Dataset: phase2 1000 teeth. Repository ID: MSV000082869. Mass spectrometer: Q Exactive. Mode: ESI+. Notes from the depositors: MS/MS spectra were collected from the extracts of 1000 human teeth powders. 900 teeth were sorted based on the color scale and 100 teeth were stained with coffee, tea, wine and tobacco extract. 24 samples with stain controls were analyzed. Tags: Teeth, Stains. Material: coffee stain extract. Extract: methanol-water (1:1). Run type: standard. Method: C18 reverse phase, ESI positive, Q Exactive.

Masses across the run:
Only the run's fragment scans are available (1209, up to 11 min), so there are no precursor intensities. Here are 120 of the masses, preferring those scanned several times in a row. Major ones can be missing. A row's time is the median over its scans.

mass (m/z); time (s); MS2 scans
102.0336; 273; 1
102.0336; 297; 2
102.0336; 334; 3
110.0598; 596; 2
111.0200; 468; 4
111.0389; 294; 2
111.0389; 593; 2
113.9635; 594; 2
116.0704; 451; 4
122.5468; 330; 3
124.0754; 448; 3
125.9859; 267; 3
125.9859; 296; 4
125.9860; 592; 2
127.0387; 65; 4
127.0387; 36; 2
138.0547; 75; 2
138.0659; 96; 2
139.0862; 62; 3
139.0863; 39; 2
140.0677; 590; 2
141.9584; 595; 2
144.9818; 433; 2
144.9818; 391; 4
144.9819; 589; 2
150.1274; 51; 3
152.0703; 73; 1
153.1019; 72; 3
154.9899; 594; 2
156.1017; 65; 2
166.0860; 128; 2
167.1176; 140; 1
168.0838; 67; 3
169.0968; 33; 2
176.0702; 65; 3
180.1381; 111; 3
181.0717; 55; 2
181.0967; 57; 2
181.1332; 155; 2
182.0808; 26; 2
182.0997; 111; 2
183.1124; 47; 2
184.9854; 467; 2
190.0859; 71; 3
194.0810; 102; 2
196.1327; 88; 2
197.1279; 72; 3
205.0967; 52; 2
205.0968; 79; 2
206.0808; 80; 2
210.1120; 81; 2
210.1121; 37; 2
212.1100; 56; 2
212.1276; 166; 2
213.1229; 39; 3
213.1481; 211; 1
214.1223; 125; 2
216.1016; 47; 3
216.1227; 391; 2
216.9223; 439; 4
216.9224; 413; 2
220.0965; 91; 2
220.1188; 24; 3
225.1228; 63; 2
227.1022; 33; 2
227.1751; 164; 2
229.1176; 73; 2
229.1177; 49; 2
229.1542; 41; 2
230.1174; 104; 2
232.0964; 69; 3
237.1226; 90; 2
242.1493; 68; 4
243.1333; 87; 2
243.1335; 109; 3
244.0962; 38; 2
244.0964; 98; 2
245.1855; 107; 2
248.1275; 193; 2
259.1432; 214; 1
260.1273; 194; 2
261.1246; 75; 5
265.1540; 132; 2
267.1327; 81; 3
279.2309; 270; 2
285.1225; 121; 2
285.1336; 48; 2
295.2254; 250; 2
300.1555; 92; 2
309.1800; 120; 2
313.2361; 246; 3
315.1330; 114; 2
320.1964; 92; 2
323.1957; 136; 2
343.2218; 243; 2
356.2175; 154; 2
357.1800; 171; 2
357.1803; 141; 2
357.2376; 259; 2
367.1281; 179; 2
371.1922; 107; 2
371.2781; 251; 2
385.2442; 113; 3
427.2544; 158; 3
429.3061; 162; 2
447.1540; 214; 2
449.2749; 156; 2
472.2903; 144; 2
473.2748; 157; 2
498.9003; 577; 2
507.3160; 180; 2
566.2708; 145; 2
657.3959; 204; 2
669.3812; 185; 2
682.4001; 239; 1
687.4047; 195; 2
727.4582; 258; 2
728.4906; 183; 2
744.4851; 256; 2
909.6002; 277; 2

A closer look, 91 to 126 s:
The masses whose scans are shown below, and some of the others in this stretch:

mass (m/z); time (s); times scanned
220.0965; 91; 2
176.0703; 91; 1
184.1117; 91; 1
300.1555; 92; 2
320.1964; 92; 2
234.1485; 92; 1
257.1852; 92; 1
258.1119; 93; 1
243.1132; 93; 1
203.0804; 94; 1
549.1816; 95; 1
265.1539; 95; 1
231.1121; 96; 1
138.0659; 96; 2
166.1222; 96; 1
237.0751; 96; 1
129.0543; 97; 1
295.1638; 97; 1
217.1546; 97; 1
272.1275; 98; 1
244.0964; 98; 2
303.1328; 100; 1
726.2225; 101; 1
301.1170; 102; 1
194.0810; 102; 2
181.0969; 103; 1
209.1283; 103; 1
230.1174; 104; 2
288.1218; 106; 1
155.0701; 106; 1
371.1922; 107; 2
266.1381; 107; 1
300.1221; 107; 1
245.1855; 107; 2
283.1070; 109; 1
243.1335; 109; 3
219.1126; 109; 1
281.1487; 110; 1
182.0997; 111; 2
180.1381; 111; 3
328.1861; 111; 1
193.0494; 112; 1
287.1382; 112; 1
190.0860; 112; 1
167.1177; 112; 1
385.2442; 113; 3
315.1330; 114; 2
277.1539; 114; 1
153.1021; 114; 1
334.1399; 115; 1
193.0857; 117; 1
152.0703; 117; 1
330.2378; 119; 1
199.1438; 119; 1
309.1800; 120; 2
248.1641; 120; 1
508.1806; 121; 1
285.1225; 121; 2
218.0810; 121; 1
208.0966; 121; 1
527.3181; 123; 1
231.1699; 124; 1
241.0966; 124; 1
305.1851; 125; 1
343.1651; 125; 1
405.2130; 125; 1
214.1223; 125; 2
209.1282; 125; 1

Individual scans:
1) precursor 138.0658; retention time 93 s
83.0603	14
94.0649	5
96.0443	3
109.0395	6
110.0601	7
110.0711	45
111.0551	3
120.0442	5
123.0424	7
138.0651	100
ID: Ion formula C6H8N3O+; adduct and structure open. (p = 1.00).
Peak assignments: m/z 83.0603 C4H7N2+; m/z 96.0443 C5H6NO+; m/z 109.0395 C5H5N2O+; m/z 110.0711 C5H8N3+; m/z 111.0551 C5H7N2O+; m/z 123.0424 C5H5N3O+•; m/z 138.0651 C6H8N3O+ (precursor)

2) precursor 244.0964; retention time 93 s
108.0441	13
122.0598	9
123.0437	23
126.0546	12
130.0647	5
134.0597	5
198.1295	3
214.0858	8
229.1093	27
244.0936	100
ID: Precursor loses CH2O to 214.0858. Fragments with one fitting formula: 130.0647 C9H8N+, 126.0546 C6H8NO2+, 123.0437 C7H7O2+, 122.0598 C7H8NO+, 108.0441 C6H6NO+.

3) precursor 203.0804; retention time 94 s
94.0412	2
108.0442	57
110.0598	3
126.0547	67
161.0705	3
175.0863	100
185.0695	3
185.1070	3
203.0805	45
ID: Precursor loses CO to 175.0863. Ranked ion formulas (unconfirmed): C11H11N2O2+, score 0.86. If C11H11N2O2+: assigned ions: 175.0863 C10H11N2O+, 126.0547 C6H8NO2+, 108.0442 C6H6NO+.

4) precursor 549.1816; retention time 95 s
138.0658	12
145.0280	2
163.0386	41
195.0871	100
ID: Fragments with one fitting formula: 138.0658 C6H8N3O+. Ranked ion formulas (unconfirmed): C24H29N4O11+, score 0.11.

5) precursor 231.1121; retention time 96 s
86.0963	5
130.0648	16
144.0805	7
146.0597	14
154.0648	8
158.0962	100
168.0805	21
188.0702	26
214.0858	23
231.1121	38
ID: [M+H]+, C13H14N2O2, CC1NC(C(=O)O)Cc2c1[nH]c1ccccc21, Tetrahydroharman-3-carboxylic acid [level 2].
Peak assignments: m/z 130.0648 C9H8N+ indolylmethyl (quinolinium); m/z 144.0805 C10H10N+; m/z 146.0597 C9H8NO+; m/z 154.0648 C11H8N+; m/z 158.0962 C11H12N+; m/z 168.0805 C12H10N+; m/z 188.0702 C11H10NO2+; m/z 214.0858 C13H12NO2+; m/z 231.1121 C13H15N2O2+ (precursor)

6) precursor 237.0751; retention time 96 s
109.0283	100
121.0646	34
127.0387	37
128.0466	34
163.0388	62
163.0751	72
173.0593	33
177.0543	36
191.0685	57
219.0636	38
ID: Ion C12H13O5+; neutral C12H12O5, RDBE 7; structure open.
Peak assignments: m/z 109.0283 C6H5O2+; m/z 121.0646 C8H9O+; m/z 127.0387 C6H7O3+; m/z 163.0388 C9H7O3+; m/z 163.0751 C10H11O2+; m/z 173.0593 C11H9O2+; m/z 177.0543 C10H9O3+

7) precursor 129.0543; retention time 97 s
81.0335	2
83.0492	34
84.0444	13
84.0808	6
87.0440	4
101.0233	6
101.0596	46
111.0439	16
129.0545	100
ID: Precursor loses H2O to 111.0439, CO to 101.0596, C2H4 to 101.0233, CH2O2 to 83.0492. Fragments with one fitting formula: 111.0439 C6H7O2+, 101.0596 C5H9O2+, 101.0233 C4H5O3+, 87.0440 C4H7O2+, 84.0444 C4H6NO+, 83.0492 C5H7O+.

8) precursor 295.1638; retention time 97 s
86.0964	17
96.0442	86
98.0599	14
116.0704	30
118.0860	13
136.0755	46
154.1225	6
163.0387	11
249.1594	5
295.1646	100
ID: C15H23N2O4+ fits the precursor's mass; [M+H]+ of C15H22N2O4. Structure not assigned.
Peak assignments: m/z 86.0964 C5H12N+; m/z 96.0442 C5H6NO+; m/z 98.0599 C5H8NO+; m/z 116.0704 C5H10NO2+; m/z 118.0860 C5H12NO2+; m/z 136.0755 C8H10NO+; m/z 154.1225 C9H16NO+; m/z 163.0387 C9H7O3+; m/z 249.1594 C14H21N2O2+; m/z 295.1646 C15H23N2O4+ (precursor)

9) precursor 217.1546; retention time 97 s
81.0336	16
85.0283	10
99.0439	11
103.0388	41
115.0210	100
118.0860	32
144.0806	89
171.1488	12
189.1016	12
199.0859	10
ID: Tentative composition C10H21N2O3+. This scan alone may not settle the call.

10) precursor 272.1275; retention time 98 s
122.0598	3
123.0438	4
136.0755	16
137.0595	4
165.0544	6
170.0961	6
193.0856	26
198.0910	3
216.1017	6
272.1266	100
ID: Ion formula C16H18NO3+; adduct and structure open. (p = 0.99).
Peak assignments: m/z 122.0598 C7H8NO+; m/z 123.0438 C7H7O2+; m/z 136.0755 C8H10NO+; m/z 137.0595 C8H9O2+; m/z 165.0544 C9H9O3+; m/z 170.0961 C12H12N+; m/z 193.0856 C11H13O3+; m/z 198.0910 C13H12NO+; m/z 216.1017 C13H14NO2+; m/z 272.1266 C16H18NO3+ (precursor)

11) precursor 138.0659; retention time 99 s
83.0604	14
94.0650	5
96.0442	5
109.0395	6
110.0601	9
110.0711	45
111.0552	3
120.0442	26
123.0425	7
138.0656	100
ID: Likely formula C6H7N3O ([M+H]+, ion C6H8N3O+). (p = 0.88).
Peak assignments: m/z 83.0604 C4H7N2+; m/z 96.0442 C5H6NO+; m/z 109.0395 C5H5N2O+; m/z 110.0711 C5H8N3+; m/z 111.0552 C5H7N2O+; m/z 123.0425 C5H5N3O+•; m/z 138.0656 C6H8N3O+ (precursor)

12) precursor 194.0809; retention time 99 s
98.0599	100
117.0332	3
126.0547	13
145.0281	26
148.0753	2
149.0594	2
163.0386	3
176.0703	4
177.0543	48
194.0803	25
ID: Tentatively Ferulamide, COc1cc(C=CC(N)=O)ccc1O or a related isomer (C10H11NO3, [M+H]+). (p = 0.57).
Peak assignments: m/z 98.0599 C5H8NO+; m/z 126.0547 C6H8NO2+; m/z 145.0281 C9H5O2+; m/z 176.0703 C10H10NO2+; m/z 177.0543 C10H9O3+; m/z 194.0803 C10H12NO3+ (precursor)
Ranked candidates for C10H11NO3 [M+H]+: Ferulamide, COc1cc(C=CC(N)=O)ccc1O 0.27; none of these 0.73

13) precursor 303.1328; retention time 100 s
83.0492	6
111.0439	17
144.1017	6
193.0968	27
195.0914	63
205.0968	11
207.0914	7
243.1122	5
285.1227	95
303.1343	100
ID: Likely formula C16H18N2O4 ([M+H]+, ion C16H19N2O4+). (p = 0.91).
Peak assignments: m/z 83.0492 C5H7O+; m/z 111.0439 C6H7O2+; m/z 144.1017 C7H14NO2+; m/z 193.0968 C10H13N2O2+; m/z 195.0914 C13H11N2+; m/z 205.0968 C11H13N2O2+; m/z 207.0914 C14H11N2+; m/z 243.1122 C14H15N2O2+; m/z 285.1227 C16H17N2O3+; m/z 303.1343 C16H19N2O4+ (precursor)
Ranked candidates for C16H18N2O4 [M+H]+: Aspergillspin B, OCC(O)C(O)CC(O)c1nccc2c1[nH]c1ccccc12 0.53; none of these 0.47

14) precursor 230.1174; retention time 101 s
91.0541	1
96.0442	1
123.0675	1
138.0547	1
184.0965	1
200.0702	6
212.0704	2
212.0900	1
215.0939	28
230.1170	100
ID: Tentative composition C14H16NO2+. (p = 0.64).
Peak assignments: m/z 138.0547 C7H8NO2+; m/z 200.0702 C12H10NO2+; m/z 215.0939 C13H13NO2+•; m/z 230.1170 C14H16NO2+ (precursor)

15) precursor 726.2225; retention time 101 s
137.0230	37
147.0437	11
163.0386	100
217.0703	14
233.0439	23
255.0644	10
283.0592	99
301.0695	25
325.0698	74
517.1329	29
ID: Tentative composition C32H40NO18+. (p = 0.62).
Peak assignments: m/z 137.0230 C7H5O3+; m/z 147.0437 C9H7O2+; m/z 163.0386 C9H7O3+; m/z 217.0703 C9H13O6+; m/z 233.0439 C12H9O5+; m/z 255.0644 C15H11O4+; m/z 283.0592 C16H11O5+; m/z 301.0695 C16H13O6+; m/z 325.0698 C18H13O6+; m/z 517.1329 C25H25O12+

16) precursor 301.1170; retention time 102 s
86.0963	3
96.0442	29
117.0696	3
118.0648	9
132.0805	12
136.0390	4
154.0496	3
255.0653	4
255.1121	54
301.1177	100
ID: Likely formula C16H17N2O4 ([M]+, ion C16H17N2O4+). (p = 0.89).
Peak assignments: m/z 96.0442 C5H6NO+; m/z 117.0696 C9H9+; m/z 118.0648 C8H8N+; m/z 132.0805 C9H10N+; m/z 136.0390 C7H6NO2+; m/z 154.0496 C7H8NO3+; m/z 255.0653 C15H11O4+; m/z 255.1121 C15H15N2O2+; m/z 301.1177 C16H17N2O4+ (precursor)
Ranked candidates for C16H17N2O4 [M]+: O=C(C[n+]1cccc(O)c1)NC(Cc1ccccc1)C(=O)O (in silico) 0.20; none of these 0.80

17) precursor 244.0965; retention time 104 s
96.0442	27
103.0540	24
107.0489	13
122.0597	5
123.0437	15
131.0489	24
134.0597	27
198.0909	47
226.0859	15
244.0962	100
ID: Tentative composition C14H14NO3+. This scan alone may not settle the call. (p = 0.90).
Peak assignments: m/z 96.0442 C5H6NO+; m/z 103.0540 C8H7+; m/z 107.0489 C7H7O+; m/z 122.0597 C7H8NO+; m/z 123.0437 C7H7O2+; m/z 131.0489 C9H7O+; m/z 134.0597 C8H8NO+; m/z 198.0909 C13H12NO+; m/z 226.0859 C14H12NO2+; m/z 244.0962 C14H14NO3+ (precursor)

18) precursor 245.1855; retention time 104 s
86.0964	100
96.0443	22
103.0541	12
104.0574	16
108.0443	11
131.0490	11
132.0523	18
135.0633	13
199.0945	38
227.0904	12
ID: Tentatively H-Leu-Ile-OH, CCC(C)C(NC(=O)C(N)CC(C)C)C(=O)O or a related isomer (C12H24N2O3, [M+H]+). This scan alone may not settle the call. (p = 0.53).
Peak assignments: m/z 86.0964 C5H12N+; m/z 96.0443 C5H6NO+; m/z 103.0541 C8H7+; m/z 108.0443 C6H6NO+; m/z 131.0490 C9H7O+
Ranked candidates for C12H24N2O3 [M+H]+: H-Leu-Ile-OH, CCC(C)C(NC(=O)C(N)CC(C)C)C(=O)O 0.10; Leucylleucine, CC(C)CC(N)C(=O)NC(CC(C)C)C(=O)O 0.09; Isoleucylisoleucine, CCC(C)C(N)C(=O)NC(C(=O)O)C(C)CC 0.03; 2-(6-aminohexanoylamino)-4-methylpentanoic acid, CC(C)CC(NC(=O)CCCCCN)C(=O)O 0.03; none of these 0.75

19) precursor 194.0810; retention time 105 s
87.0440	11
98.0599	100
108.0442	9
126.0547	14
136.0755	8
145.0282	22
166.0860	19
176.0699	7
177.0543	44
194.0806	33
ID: Tentatively Ferulamide, COc1cc(C=CC(N)=O)ccc1O or a related isomer (C10H11NO3, [M+H]+). (p = 0.56).
Peak assignments: m/z 87.0440 C4H7O2+; m/z 98.0599 C5H8NO+; m/z 108.0442 C6H6NO+; m/z 126.0547 C6H8NO2+; m/z 136.0755 C8H10NO+; m/z 145.0282 C9H5O2+; m/z 166.0860 C9H12NO2+; m/z 176.0699 C10H10NO2+; m/z 177.0543 C10H9O3+; m/z 194.0806 C10H12NO3+ (precursor)
Ranked candidates for C10H11NO3 [M+H]+: Ferulamide, COc1cc(C=CC(N)=O)ccc1O 0.27; none of these 0.73

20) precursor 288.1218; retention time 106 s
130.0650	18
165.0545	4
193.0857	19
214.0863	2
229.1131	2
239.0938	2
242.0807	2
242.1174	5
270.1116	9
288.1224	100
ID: Ion C16H18NO4+; neutral C16H17NO4, RDBE 9; structure open.
Peak assignments: m/z 130.0650 C9H8N+; m/z 165.0545 C9H9O3+; m/z 193.0857 C11H13O3+; m/z 214.0863 C13H12NO2+; m/z 239.0938 C15H13NO2+•; m/z 242.0807 C14H12NO3+; m/z 242.1174 C15H16NO2+; m/z 270.1116 C16H16NO3+; m/z 288.1224 C16H18NO4+ (precursor)

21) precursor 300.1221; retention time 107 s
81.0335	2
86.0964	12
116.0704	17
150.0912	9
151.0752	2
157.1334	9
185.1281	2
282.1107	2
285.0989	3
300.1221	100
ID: Likely formula C17H17NO4 ([M+H]+, ion C17H18NO4+). (p = 0.74).
Peak assignments: m/z 81.0335 C5H5O+; m/z 86.0964 C5H12N+; m/z 116.0704 C5H10NO2+; m/z 150.0912 C9H12NO+; m/z 151.0752 C9H11O2+; m/z 285.0989 C16H15NO4+•; m/z 300.1221 C17H18NO4+ (precursor)

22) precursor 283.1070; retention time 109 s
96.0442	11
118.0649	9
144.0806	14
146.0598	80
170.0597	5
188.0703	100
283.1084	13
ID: Ion formula C16H15N2O3+; adduct and structure open. (p = 0.94).
Peak assignments: m/z 96.0442 C5H6NO+; m/z 118.0649 C8H8N+; m/z 144.0806 C10H10N+; m/z 146.0598 C9H8NO+; m/z 170.0597 C11H8NO+; m/z 188.0703 C11H10NO2+; m/z 283.1084 C16H15N2O3+ (precursor)
Ranked candidates for C16H15N2O3 [M]+: O=C(O)C(Cc1c[nH]c2ccccc12)[n+]1cccc(O)c1 (in silico) 0.23; none of these 0.77

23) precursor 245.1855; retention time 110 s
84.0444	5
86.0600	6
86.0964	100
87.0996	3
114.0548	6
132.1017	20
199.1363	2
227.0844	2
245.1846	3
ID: [M+H]+ of C12H24N2O3; probably Leucylleucine, CC(C)CC(N)C(=O)NC(CC(C)C)C(=O)O or a near isomer. (p = 0.79). Class: Carboxylic acids and derivatives.
Peak assignments: m/z 84.0444 C4H6NO+; m/z 86.0600 C4H8NO+; m/z 86.0964 C5H12N+; m/z 114.0548 C5H8NO2+; m/z 132.1017 C6H14NO2+; m/z 245.1846 C12H25N2O3+ (precursor)
Ranked candidates for C12H24N2O3 [M+H]+: Leucylleucine, CC(C)CC(N)C(=O)NC(CC(C)C)C(=O)O 0.23; H-Leu-Ile-OH, CCC(C)C(NC(=O)C(N)CC(C)C)C(=O)O 0.11; H-Ile-Leu-OH, CCC(C)C(N)C(=O)NC(CC(C)C)C(=O)O 0.06; Isoleucylisoleucine, CCC(C)C(N)C(=O)NC(C(=O)O)C(C)CC 0.03; none of these 0.57

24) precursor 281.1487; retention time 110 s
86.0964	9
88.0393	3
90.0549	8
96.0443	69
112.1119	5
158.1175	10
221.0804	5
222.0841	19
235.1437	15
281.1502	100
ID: Likely formula C14H20N2O4 ([M+H]+, ion C14H21N2O4+). (p = 0.96).
Peak assignments: m/z 86.0964 C5H12N+; m/z 88.0393 C3H6NO2+; m/z 90.0549 C3H8NO2+; m/z 96.0443 C5H6NO+; m/z 112.1119 C7H14N+; m/z 158.1175 C8H16NO2+; m/z 221.0804 C12H13O4+; m/z 235.1437 C13H19N2O2+; m/z 281.1502 C14H21N2O4+ (precursor)
Ranked candidates for C14H20N2O4 [M+H]+: 4-methyl-2-(2-pyridin-3-yloxypropanoylamino)pentanoic acid, CC(C)CC(NC(=O)C(C)Oc1cccnc1)C(=O)O 0.42; 3-methyl-2-(2-pyridin-3-yloxypropanoylamino)pentanoic acid, CCC(C)C(NC(=O)C(C)Oc1cccnc1)C(=O)O 0.31; none of these 0.27

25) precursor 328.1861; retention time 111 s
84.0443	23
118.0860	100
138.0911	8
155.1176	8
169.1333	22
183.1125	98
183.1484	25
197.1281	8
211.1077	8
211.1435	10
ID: Likely formula C15H25N3O5 ([M+H]+, ion C15H26N3O5+). (p = 0.88).
Peak assignments: m/z 84.0443 C4H6NO+; m/z 118.0860 C5H12NO2+; m/z 138.0911 C8H12NO+; m/z 155.1176 C8H15N2O+; m/z 169.1333 C9H17N2O+; m/z 183.1125 C9H15N2O2+; m/z 183.1484 C10H19N2O+; m/z 197.1281 C10H17N2O2+; m/z 211.1077 C10H15N2O3+; m/z 211.1435 C11H19N2O2+
Ranked candidates: CC(C)C(NC(=O)C(NC(=O)C1CCC(=O)N1)C(C)C)C(=O)O as [M+H]+ (in silico) 0.19; Glu-Val-Val, CC(C)C(NC(=O)C(NC(=O)C(N)CCC(=O)O)C(C)C)C(=O)O as [M+H-H2O]+ 0.03; none of these 0.78

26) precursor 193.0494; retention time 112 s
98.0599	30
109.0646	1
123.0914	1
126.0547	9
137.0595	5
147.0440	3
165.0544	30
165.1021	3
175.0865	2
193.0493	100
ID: Ion formula C10H9O4+; adduct and structure open.

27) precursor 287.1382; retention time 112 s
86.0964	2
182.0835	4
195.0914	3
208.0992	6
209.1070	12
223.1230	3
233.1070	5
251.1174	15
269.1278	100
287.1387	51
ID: Likely formula C16H18N2O3 ([M+H]+, ion C16H19N2O3+). (p = 0.98). Class: Harmala alkaloids.
Peak assignments: m/z 209.1070 C14H13N2+; m/z 233.1070 C16H13N2+; m/z 251.1174 C16H15N2O+; m/z 269.1278 C16H17N2O2+; m/z 287.1387 C16H19N2O3+ (precursor)
Ranked candidates for C16H18N2O3 [M+H]+: OCC(O)C(O)CCc1nccc2c1[nH]c1ccccc12 (in silico) 0.11; none of these 0.89

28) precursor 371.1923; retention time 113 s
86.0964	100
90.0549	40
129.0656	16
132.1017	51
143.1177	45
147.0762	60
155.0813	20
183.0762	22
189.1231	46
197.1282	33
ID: Tentative composition C16H27N4O6+. (p = 0.80).
Peak assignments: m/z 86.0964 C5H12N+; m/z 90.0549 C3H8NO2+; m/z 129.0656 C5H9N2O2+; m/z 132.1017 C6H14NO2+; m/z 143.1177 C7H15N2O+; m/z 147.0762 C5H11N2O3+; m/z 155.0813 C7H11N2O2+; m/z 183.0762 C8H11N2O3+; m/z 189.1231 C8H17N2O3+; m/z 197.1282 C10H17N2O2+

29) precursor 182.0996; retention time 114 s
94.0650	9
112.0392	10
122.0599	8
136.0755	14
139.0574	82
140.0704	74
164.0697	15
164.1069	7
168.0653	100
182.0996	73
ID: Ion formula C10H16NS+; adduct and structure open.

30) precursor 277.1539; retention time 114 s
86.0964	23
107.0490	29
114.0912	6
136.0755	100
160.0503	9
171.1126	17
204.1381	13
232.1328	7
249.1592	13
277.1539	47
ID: [M+H]+ of C15H20N2O3. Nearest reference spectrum Cyclo(Tyr-Leu), CC(C)CC1NC(=O)C(Cc2ccc(O)cc2)NC1=O; the fit is partial, so an isomer is as likely.
Peak assignments: m/z 86.0964 C5H12N+; m/z 107.0490 C7H7O+; m/z 114.0912 C6H12NO+; m/z 136.0755 C8H10NO+; m/z 171.1126 C8H15N2O2+; m/z 204.1381 C13H18NO+; m/z 232.1328 C14H18NO2+; m/z 249.1592 C14H21N2O2+; m/z 277.1539 C15H21N2O3+ (precursor)

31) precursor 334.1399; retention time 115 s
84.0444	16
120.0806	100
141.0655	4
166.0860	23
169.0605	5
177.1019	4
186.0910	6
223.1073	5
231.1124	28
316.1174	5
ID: Ion formula C16H20N3O5+; adduct and structure open. (p = 0.99).
Peak assignments: m/z 84.0444 C4H6NO+; m/z 120.0806 C8H10N+; m/z 141.0655 C6H9N2O2+; m/z 166.0860 C9H12NO2+; m/z 169.0605 C7H9N2O3+; m/z 186.0910 C12H12NO+; m/z 223.1073 C11H15N2O3+; m/z 231.1124 C13H15N2O2+

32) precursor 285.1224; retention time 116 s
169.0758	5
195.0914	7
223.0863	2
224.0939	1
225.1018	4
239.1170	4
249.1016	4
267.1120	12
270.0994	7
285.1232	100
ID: Ion formula C16H17N2O3+; adduct and structure open. (p = 0.96).
Peak assignments: m/z 169.0758 C11H9N2+; m/z 195.0914 C13H11N2+; m/z 223.0863 C14H11N2O+; m/z 224.0939 C14H12N2O+•; m/z 225.1018 C14H13N2O+; m/z 239.1170 C15H15N2O+; m/z 249.1016 C16H13N2O+; m/z 267.1120 C16H15N2O2+; m/z 270.0994 C15H14N2O3+•; m/z 285.1232 C16H17N2O3+ (precursor)

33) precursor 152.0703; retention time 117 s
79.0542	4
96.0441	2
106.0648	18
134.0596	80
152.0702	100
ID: Likely formula C8H9NO2 ([M+H]+, ion C8H10NO2+). (p = 0.81).
Peak assignments: m/z 79.0542 C6H7+; m/z 106.0648 C7H8N+; m/z 134.0596 C8H8NO+; m/z 152.0702 C8H10NO2+ (precursor)

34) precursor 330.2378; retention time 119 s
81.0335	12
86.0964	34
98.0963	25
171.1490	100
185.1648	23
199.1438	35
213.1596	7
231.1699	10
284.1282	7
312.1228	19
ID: Likely formula C16H31N3O4 ([M+H]+, ion C16H32N3O4+). (p = 0.94).
Peak assignments: m/z 81.0335 C5H5O+; m/z 86.0964 C5H12N+; m/z 98.0963 C6H12N+; m/z 171.1490 C9H19N2O+; m/z 185.1648 C10H21N2O+; m/z 199.1438 C10H19N2O2+; m/z 213.1596 C11H21N2O2+; m/z 231.1699 C11H23N2O3+
Ranked candidates for C16H31N3O4 [M+H]+: Val-Val-Ile, CCC(C)C(NC(=O)C(NC(=O)C(N)C(C)C)C(C)C)C(=O)O 0.25; Val-Val-Leu, CC(C)CC(NC(=O)C(NC(=O)C(N)C(C)C)C(C)C)C(=O)O 0.16; none of these 0.59

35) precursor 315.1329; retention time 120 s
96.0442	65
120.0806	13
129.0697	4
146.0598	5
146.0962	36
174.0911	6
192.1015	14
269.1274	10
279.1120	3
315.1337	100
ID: Ion formula C17H19N2O4+; adduct and structure open. (p = 0.98). Class: Carboxylic acids and derivatives.
Peak assignments: m/z 96.0442 C5H6NO+; m/z 120.0806 C8H10N+; m/z 129.0697 C10H9+; m/z 146.0598 C9H8NO+; m/z 146.0962 C10H12N+; m/z 174.0911 C11H12NO+; m/z 192.1015 C11H14NO2+; m/z 269.1274 C16H17N2O2+; m/z 279.1120 C17H15N2O2+; m/z 315.1337 C17H19N2O4+ (precursor)
Ranked candidates for C17H19N2O4 [M]+: CC(C(=O)NC(Cc1ccccc1)C(=O)O)[n+]1cccc(O)c1 (in silico) 0.22; none of these 0.78

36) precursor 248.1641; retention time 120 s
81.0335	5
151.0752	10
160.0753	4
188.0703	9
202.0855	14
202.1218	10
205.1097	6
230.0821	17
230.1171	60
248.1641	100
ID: Tentative composition C15H22NO2+.

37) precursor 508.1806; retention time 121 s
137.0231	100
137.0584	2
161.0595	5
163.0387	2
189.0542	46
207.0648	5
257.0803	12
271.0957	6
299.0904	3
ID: C24H30NO11+ fits the precursor's mass; [M+NH4]+ of C24H26O11. Structure not assigned.
Peak assignments: m/z 137.0231 C7H5O3+; m/z 161.0595 C10H9O2+; m/z 189.0542 C11H9O3+; m/z 207.0648 C11H11O4+; m/z 257.0803 C15H13O4+; m/z 271.0957 C16H15O4+

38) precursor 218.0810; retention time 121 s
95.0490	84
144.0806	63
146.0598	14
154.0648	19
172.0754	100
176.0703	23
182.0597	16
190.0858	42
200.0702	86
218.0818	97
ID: Ion formula C12H12NO3+; adduct and structure open. (p = 0.99).
Peak assignments: m/z 95.0490 C6H7O+; m/z 144.0806 C10H10N+; m/z 146.0598 C9H8NO+; m/z 154.0648 C11H8N+; m/z 172.0754 C11H10NO+; m/z 176.0703 C10H10NO2+; m/z 182.0597 C12H8NO+; m/z 190.0858 C11H12NO2+; m/z 200.0702 C12H10NO2+; m/z 218.0818 C12H12NO3+ (precursor)

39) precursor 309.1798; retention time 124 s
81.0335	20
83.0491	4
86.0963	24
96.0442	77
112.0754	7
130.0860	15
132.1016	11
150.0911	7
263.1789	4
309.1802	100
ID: Tentative composition C16H25N2O4+. (p = 0.69).
Peak assignments: m/z 81.0335 C5H5O+; m/z 83.0491 C5H7O+; m/z 86.0963 C5H12N+; m/z 96.0442 C5H6NO+; m/z 112.0754 C6H10NO+; m/z 130.0860 C6H12NO2+; m/z 132.1016 C6H14NO2+; m/z 150.0911 C9H12NO+; m/z 309.1802 C16H25N2O4+ (precursor)

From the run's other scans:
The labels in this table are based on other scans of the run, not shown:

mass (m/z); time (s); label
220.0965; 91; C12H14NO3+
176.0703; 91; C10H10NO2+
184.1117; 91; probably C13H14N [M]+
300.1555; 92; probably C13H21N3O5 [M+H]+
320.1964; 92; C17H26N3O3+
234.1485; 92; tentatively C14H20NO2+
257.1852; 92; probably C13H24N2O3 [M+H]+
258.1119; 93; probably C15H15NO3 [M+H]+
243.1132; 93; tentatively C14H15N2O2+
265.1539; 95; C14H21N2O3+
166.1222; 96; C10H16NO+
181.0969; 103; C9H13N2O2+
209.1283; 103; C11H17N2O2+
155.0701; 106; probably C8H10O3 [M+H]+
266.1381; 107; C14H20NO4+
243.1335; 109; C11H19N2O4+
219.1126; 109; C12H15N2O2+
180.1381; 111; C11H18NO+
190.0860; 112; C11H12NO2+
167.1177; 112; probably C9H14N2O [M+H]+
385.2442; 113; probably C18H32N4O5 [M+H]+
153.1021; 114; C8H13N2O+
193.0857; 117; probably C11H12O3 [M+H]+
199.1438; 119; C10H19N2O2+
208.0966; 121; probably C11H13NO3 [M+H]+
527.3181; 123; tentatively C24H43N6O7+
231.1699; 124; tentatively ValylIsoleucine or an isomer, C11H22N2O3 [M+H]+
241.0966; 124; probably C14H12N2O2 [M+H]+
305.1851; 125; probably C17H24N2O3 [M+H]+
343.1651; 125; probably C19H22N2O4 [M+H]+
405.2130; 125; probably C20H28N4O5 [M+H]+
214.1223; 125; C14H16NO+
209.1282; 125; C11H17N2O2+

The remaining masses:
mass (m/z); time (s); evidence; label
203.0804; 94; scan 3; unlabelled
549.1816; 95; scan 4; unlabelled
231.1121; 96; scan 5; putatively Tetrahydroharman-3-carboxylic acid, C13H14N2O2 [M+H]+
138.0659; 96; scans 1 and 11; probably C6H7N3O [M+H]+
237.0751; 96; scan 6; C12H13O5+
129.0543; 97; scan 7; unlabelled
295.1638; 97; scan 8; probably C15H22N2O4 [M+H]+
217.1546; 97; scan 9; tentatively C10H21N2O3+
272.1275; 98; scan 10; C16H18NO3+
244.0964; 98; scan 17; tentatively C14H14NO3+
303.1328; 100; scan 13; probably C16H18N2O4 [M+H]+
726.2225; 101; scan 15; tentatively C32H40NO18+
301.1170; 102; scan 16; probably C16H17N2O4 [M]+
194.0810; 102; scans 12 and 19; tentatively Ferulamide or an isomer, C10H11NO3 [M+H]+
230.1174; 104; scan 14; tentatively C14H16NO2+
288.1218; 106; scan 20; C16H18NO4+
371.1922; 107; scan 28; tentatively C16H27N4O6+
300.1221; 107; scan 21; probably C17H17NO4 [M+H]+
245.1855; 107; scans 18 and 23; likely Leucylleucine or an isomer, C12H24N2O3 [M+H]+
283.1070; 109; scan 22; C16H15N2O3+
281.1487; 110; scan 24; probably C14H20N2O4 [M+H]+
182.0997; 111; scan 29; probably C10H16NS+
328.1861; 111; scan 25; probably C15H25N3O5 [M+H]+
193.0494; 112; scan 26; probably C10H9O4+
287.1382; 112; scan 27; probably C16H18N2O3 [M+H]+
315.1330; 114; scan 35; C17H19N2O4+
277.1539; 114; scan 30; tentatively Cyclo(Tyr-Leu) or an isomer, C15H20N2O3 [M+H]+
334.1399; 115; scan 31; C16H20N3O5+
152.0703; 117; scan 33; probably C8H9NO2 [M+H]+
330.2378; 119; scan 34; probably C16H31N3O4 [M+H]+
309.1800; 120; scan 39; tentatively C16H25N2O4+
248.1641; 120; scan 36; tentatively C15H22NO2+
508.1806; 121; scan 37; probably C24H26O11 [M+NH4]+
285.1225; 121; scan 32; C16H17N2O3+
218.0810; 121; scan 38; C12H12NO3+